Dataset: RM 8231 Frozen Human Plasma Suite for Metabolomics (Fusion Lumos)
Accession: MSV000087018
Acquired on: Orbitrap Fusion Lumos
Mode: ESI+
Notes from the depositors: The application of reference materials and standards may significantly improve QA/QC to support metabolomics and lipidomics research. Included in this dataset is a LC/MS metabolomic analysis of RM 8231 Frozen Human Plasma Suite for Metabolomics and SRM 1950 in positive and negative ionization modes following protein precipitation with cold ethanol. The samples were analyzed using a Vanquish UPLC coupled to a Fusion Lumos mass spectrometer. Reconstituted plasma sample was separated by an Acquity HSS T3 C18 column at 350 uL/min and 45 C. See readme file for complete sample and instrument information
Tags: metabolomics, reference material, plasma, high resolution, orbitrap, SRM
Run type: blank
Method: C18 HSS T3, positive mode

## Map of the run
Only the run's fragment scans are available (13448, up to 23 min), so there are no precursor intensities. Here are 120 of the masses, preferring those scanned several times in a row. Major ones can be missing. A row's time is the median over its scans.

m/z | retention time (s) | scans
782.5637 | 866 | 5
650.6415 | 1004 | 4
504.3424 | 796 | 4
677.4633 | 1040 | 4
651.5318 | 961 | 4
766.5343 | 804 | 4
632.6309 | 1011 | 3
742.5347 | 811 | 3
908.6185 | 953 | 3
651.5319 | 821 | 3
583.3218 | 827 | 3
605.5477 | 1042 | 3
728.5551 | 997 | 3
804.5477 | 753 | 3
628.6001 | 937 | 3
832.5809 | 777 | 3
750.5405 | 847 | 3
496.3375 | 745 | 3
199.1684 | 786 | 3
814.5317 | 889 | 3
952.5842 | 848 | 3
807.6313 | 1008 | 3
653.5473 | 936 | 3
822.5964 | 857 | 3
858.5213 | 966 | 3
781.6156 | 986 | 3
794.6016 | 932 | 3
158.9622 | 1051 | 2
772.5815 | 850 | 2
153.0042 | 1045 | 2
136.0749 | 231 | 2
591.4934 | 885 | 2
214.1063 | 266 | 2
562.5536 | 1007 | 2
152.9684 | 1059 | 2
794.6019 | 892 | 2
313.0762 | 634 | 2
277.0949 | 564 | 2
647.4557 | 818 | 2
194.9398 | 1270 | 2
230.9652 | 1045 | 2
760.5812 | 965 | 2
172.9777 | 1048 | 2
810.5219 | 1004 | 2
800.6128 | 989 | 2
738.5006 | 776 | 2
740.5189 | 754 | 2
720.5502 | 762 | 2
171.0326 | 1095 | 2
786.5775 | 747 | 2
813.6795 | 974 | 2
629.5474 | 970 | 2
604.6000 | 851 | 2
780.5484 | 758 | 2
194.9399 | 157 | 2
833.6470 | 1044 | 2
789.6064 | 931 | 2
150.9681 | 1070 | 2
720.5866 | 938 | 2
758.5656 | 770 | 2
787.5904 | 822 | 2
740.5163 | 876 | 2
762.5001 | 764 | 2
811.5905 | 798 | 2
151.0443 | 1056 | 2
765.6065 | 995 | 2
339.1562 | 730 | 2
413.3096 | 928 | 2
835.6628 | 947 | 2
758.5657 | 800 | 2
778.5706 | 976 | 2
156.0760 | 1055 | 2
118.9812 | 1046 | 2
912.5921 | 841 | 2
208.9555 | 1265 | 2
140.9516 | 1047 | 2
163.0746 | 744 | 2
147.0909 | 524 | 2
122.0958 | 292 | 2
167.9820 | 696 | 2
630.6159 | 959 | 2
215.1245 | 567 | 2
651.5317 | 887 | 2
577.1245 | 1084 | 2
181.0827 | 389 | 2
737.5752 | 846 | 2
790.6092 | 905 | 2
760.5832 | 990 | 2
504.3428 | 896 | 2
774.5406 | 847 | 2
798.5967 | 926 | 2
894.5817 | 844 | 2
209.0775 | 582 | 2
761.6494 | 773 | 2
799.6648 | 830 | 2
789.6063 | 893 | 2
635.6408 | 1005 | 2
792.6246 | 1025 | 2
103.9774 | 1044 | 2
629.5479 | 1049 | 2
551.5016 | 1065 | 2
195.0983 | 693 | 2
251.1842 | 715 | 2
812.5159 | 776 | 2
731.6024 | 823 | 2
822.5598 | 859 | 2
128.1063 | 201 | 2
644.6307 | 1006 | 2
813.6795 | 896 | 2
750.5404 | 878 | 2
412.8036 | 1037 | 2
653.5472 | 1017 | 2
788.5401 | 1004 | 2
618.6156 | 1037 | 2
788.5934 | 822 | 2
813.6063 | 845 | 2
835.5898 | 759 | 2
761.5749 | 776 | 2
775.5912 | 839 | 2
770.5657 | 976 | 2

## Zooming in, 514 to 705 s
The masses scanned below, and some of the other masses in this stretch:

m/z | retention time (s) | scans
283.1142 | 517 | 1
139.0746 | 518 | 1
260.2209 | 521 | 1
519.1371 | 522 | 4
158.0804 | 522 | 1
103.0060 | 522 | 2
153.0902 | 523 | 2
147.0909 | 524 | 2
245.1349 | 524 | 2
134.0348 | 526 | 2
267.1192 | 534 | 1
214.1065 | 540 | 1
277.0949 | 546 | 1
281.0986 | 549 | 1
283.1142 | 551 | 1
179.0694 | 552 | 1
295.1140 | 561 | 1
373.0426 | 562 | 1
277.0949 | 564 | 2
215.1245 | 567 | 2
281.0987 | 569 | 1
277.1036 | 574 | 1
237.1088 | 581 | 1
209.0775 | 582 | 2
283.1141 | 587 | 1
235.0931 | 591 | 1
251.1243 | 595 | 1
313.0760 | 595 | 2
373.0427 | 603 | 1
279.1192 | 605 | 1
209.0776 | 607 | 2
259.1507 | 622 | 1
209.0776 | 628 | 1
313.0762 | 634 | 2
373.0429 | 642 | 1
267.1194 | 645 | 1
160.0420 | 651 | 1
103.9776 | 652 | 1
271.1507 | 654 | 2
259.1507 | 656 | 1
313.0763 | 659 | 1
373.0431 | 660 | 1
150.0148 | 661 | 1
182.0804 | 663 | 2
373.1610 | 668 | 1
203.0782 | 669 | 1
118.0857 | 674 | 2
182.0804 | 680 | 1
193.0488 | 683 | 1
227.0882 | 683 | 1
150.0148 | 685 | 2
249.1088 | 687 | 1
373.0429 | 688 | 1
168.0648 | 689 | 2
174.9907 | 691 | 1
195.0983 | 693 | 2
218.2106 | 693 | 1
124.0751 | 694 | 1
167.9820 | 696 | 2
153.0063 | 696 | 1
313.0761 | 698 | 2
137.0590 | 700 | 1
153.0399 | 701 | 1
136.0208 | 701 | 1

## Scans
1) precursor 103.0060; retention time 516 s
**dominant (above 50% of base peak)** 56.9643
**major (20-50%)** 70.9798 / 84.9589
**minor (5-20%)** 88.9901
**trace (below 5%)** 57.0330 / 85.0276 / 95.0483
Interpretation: Reads as inorganic or metal-containing ion. (p = 0.80)

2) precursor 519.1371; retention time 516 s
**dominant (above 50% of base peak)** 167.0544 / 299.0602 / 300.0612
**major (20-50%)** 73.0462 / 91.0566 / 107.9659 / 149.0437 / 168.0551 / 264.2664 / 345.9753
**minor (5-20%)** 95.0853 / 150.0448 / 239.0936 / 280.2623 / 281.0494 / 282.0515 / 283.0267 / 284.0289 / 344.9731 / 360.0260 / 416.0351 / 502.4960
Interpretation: Low-mass fragments fit 95.0853 C7H11+. Formula: undetermined. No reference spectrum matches.

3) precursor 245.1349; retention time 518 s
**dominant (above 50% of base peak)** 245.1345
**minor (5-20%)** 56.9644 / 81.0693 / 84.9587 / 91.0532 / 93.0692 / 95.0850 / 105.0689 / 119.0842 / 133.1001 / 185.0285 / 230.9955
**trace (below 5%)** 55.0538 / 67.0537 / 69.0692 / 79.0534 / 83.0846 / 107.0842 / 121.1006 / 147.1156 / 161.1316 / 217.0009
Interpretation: Low-mass fragments fit 161.1316 C12H17+, 147.1156 C11H15+, 133.1001 C10H13+, 121.1006 C9H13+, 119.0842 C9H11+, 107.0842 C8H11+, 105.0689 C8H9+, 95.0850 C7H11+, 93.0692 C7H9+, 91.0532 C7H7+, 83.0846 C6H11+, 81.0693 C6H9+, 79.0534 C6H7+, 69.0692 C5H9+, 67.0537 C5H7+, 55.0538 C4H7+. Commonly read as 91.0532 (benzyl or tropylium), though other structures fit. Formula: undetermined. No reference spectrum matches.

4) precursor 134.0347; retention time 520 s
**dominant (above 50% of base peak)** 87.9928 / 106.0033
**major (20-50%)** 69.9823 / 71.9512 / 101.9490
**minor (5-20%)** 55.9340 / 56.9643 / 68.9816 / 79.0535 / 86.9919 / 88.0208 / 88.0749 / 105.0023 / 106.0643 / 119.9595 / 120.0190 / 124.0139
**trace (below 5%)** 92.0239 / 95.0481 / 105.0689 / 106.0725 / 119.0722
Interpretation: Losses from the precursor: C2H4 to 106.0033, C2H6O to 87.9928. Low-mass fragments fit 79.0535 C6H7+. Formula: undetermined. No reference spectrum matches.

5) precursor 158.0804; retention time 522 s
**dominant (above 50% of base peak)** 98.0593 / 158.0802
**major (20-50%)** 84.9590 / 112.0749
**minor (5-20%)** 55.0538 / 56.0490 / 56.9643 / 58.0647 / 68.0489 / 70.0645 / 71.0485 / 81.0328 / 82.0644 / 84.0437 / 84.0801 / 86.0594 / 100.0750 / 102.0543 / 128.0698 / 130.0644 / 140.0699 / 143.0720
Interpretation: Likely formula C7H11NO3 ([M+H]+, ion C7H12NO3+). (p = 0.72).
Annotated peaks:
- 55.0538 C4H7+ loss of C3H5NO3
- 56.0490 C3H6N+ loss of C4H6O3
- 58.0647 C3H8N+ loss of C4H4O3
- 68.0489 C4H6N+ loss of C3H6O3
- 70.0645 C4H8N+ loss of C3H4O3
- 71.0485 C4H7O+ loss of C3H5NO2
- 81.0328 C5H5O+ loss of C2H7NO2
- 82.0644 C5H8N+ loss of C2H4O3
- 84.0437 C4H6NO+ loss of C3H6O2
- 84.0801 C5H10N+ loss of C2H2O3
- 86.0594 C4H8NO+ loss of C3H4O2
- 98.0593 C5H8NO+ loss of C2H4O2
- 100.0750 C5H10NO+ loss of C2H2O2
- 102.0543 C4H8NO2+ loss of C3H4O
- 112.0749 C6H10NO+ loss of CH2O2
- 128.0698 C6H10NO2+ loss of CH2O
- 140.0699 C7H10NO2+ loss of H2O
- 158.0802 precursor

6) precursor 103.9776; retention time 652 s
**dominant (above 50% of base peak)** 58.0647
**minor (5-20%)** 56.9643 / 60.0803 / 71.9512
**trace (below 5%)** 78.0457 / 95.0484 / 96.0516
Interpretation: Losses from the precursor: CH4O to 71.9512. Formula: undetermined. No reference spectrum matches.

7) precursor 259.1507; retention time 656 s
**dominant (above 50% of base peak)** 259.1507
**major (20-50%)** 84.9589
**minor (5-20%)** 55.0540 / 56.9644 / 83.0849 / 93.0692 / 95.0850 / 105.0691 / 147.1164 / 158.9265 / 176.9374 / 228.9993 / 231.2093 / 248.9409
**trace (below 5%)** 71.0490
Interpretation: Low-mass fragments fit 147.1164 C11H15+, 105.0691 C8H9+, 95.0850 C7H11+, 93.0692 C7H9+, 83.0849 C6H11+, 55.0540 C4H7+. Formula: undetermined. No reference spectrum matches.

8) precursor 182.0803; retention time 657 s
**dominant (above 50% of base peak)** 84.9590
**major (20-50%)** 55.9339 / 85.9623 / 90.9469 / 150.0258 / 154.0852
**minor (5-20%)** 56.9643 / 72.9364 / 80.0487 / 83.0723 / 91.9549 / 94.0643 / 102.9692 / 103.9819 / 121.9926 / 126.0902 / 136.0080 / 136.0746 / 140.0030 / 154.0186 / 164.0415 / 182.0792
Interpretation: Best ion formula, uncertain: C9H12NO3+. This spectrum alone may not be enough to confirm it. Some main peaks are unassigned, so the spectrum may be mixed.

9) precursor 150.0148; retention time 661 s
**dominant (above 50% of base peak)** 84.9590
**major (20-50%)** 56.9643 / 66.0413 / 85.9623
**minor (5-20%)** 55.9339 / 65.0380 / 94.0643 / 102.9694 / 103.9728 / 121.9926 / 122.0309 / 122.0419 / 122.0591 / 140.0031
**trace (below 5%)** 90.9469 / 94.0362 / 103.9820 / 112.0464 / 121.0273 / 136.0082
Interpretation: Formula: undetermined. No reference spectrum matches.

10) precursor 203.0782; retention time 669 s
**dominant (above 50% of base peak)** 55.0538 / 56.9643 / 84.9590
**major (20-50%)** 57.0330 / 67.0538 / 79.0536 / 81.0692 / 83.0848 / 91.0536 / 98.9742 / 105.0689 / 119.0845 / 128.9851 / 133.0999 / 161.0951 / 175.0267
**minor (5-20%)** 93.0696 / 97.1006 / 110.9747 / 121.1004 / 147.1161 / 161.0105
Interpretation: Low-mass fragments fit 105.0689 C8H9+, 93.0696 C7H9+, 91.0536 C7H7+, 83.0848 C6H11+, 81.0692 C6H9+, 79.0536 C6H7+, 67.0538 C5H7+, 57.0330 C3H5O+, 55.0538 C4H7+. Commonly read as 91.0536 (benzyl or tropylium), though other structures fit. Formula: undetermined. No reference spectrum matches.

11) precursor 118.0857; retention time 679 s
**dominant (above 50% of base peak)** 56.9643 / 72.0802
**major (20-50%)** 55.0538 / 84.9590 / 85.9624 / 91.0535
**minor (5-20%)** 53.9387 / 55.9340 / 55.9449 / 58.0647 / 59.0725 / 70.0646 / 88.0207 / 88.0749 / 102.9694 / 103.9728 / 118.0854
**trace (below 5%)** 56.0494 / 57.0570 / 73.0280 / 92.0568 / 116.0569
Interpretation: Best ion formula, uncertain: C5H12NO2+. Some main peaks are unassigned, so the spectrum may be mixed.

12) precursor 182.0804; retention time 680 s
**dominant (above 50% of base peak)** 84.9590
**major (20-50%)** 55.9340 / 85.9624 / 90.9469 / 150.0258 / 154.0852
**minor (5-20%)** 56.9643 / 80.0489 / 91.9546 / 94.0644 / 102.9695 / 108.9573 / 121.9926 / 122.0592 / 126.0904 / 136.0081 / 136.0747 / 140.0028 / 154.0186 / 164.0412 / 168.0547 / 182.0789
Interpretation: Best ion formula, uncertain: C9H12NO3+. This spectrum alone may not be enough to confirm it. Some main peaks are unassigned, so the spectrum may be mixed.

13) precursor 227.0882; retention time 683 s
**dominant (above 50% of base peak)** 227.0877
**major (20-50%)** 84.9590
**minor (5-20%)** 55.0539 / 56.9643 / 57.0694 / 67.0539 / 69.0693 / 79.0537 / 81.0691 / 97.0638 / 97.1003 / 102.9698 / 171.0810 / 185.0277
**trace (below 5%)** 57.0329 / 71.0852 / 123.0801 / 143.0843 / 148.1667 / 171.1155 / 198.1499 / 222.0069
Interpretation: Low-mass fragments fit 143.0843 C11H11+, 97.1003 C7H13+, 81.0691 C6H9+, 71.0852 C5H11+, 69.0693 C5H9+, 67.0539 C5H7+, 57.0694 C4H9+, 57.0329 C3H5O+, 55.0539 C4H7+. Formula: undetermined. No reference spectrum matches.

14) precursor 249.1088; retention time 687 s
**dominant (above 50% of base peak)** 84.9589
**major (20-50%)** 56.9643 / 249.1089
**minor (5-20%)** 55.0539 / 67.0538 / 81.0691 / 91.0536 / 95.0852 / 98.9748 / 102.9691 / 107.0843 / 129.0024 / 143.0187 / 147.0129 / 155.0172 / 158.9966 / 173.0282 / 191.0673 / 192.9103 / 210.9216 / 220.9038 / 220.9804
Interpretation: Best ion formula, uncertain: C12H18NaO4+. Some main peaks are unassigned, so the spectrum may be mixed.

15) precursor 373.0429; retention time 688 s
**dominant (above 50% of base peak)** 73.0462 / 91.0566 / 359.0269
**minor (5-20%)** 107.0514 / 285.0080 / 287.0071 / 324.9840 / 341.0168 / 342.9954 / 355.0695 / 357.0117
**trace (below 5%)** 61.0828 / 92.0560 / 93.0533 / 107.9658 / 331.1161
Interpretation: Reads as siloxane background ion. (p = 0.95)

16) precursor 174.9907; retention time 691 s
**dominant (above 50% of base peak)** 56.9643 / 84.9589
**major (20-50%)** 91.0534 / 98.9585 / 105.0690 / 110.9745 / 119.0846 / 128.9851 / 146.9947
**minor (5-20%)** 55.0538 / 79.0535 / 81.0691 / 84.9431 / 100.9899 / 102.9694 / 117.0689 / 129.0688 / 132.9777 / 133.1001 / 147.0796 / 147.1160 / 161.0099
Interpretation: Losses from the precursor: CO to 146.9947, CH2O2 to 128.9851, CH2O2 + H2O to 110.9745, C2H2O3 to 100.9899. Formula: undetermined. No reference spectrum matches.

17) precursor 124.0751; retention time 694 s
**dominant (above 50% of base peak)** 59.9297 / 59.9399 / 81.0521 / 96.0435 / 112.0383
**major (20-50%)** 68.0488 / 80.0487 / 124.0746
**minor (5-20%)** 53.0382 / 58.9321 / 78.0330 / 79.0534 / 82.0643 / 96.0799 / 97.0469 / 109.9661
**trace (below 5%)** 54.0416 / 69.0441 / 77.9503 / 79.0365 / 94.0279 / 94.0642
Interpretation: Likely formula C7H9NO ([M+H]+, ion C7H10NO+).

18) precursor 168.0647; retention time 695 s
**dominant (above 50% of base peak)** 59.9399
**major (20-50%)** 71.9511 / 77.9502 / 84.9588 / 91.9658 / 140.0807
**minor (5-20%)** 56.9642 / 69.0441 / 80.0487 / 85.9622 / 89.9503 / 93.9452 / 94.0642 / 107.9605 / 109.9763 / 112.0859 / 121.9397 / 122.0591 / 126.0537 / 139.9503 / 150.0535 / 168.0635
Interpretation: The ion is C8H10NO3+. This ion alone may not settle the call. Some main peaks are unassigned, so the spectrum may be mixed.

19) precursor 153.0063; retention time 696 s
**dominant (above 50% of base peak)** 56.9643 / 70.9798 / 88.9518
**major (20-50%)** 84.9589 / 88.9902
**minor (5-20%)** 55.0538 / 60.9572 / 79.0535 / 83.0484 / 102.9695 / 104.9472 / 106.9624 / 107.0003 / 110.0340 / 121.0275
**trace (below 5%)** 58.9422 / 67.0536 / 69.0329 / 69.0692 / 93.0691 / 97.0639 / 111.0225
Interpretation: Losses from the precursor: CH2O2 + H2O to 88.9902. Formula: undetermined. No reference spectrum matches.

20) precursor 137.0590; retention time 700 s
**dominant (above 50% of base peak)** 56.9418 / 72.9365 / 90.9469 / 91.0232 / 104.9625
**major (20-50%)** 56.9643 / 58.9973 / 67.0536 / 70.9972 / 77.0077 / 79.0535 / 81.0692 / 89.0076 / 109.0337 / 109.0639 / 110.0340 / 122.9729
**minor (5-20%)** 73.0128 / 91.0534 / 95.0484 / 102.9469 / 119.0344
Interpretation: Best ion formula, uncertain: C8H9O2+. This spectrum alone may not be enough to confirm it. Some main peaks are unassigned, so the spectrum may be mixed.

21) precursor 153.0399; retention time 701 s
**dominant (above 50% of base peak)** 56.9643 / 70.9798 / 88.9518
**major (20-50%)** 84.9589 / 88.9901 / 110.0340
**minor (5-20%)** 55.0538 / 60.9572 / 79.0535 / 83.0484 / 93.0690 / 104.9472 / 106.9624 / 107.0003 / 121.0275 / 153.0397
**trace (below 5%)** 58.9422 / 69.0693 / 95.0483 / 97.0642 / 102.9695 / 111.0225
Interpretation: Likely formula C5H4N4O2 ([M+H]+, ion C5H5N4O2+). Some main peaks are unassigned, so the spectrum may be mixed.

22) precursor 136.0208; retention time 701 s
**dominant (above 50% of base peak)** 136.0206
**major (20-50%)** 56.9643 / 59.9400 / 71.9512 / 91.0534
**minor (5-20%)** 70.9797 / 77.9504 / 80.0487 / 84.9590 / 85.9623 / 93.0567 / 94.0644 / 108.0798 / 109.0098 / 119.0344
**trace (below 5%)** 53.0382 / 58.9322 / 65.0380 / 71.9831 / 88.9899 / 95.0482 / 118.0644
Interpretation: The ion is C7H6NS+. May be an in-source fragment.

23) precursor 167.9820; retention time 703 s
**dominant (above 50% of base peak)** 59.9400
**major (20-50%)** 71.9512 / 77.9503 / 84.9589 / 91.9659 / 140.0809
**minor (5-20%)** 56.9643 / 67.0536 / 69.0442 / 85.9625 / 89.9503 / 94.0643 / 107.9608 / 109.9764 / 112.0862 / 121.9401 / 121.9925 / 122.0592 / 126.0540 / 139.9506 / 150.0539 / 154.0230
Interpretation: Reads as inorganic or metal-containing ion. (p = 0.80)

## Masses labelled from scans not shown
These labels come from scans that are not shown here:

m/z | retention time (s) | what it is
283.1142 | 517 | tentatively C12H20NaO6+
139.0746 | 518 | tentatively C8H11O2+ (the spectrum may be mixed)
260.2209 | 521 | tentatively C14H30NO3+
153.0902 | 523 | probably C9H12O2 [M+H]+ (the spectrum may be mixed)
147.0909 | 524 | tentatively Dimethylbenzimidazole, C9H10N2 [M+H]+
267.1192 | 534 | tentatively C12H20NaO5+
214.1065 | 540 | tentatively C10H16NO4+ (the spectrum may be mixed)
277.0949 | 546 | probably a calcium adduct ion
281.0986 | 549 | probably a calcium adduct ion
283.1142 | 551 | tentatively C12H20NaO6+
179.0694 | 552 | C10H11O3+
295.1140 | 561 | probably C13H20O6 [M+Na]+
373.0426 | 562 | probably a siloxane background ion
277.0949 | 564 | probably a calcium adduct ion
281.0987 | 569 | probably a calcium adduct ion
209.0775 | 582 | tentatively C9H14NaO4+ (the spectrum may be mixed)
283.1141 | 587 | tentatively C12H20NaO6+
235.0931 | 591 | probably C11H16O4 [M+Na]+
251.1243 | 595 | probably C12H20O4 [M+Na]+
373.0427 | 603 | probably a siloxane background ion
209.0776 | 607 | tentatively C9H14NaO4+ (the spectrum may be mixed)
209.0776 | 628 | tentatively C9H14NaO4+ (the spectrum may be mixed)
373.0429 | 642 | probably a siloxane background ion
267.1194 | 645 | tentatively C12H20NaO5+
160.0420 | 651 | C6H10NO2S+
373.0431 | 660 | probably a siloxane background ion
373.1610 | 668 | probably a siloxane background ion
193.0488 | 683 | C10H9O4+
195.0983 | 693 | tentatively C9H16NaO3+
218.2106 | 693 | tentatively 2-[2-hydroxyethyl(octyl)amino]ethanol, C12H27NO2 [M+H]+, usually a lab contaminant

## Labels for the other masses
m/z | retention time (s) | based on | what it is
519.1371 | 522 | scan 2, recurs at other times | unassigned (perhaps background, or a peak's tail)
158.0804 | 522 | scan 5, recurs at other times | probably C7H11NO3 [M+H]+ (perhaps background, or a peak's tail)
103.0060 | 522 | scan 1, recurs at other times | probably an inorganic or metal-containing ion (perhaps background, or a peak's tail)
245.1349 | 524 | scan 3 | unassigned
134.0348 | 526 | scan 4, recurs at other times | unassigned (perhaps background, or a peak's tail)
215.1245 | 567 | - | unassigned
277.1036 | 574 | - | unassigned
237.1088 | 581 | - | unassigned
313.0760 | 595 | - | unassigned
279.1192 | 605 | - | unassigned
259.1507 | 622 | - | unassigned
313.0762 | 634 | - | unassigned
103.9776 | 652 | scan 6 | unassigned
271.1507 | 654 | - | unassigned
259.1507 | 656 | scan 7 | unassigned
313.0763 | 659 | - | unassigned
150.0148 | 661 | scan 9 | unassigned
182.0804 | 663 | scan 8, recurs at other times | tentatively C9H12NO3+ (the spectrum may be mixed) (perhaps background, or a peak's tail)
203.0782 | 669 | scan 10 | unassigned
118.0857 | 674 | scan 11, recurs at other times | tentatively C5H12NO2+ (the spectrum may be mixed) (perhaps background, or a peak's tail)
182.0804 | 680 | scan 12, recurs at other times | tentatively C9H12NO3+ (the spectrum may be mixed) (perhaps background, or a peak's tail)
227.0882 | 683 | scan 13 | unassigned
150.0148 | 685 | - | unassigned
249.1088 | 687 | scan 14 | tentatively C12H18NaO4+ (the spectrum may be mixed)
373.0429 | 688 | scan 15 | probably a siloxane background ion
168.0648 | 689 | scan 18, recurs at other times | probably C8H10NO3+ (the spectrum may be mixed) (perhaps background, or a peak's tail)
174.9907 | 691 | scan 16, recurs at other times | unassigned (perhaps background, or a peak's tail)
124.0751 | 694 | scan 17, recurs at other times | probably C7H9NO [M+H]+ (perhaps background, or a peak's tail)
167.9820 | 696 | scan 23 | probably an inorganic or metal-containing ion
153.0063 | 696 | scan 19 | unassigned
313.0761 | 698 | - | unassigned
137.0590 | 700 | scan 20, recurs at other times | tentatively C8H9O2+ (the spectrum may be mixed) (perhaps background, or a peak's tail)
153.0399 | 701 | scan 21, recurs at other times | probably C5H4N4O2 [M+H]+ (the spectrum may be mixed) (perhaps background, or a peak's tail)
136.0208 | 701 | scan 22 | probably C7H6NS+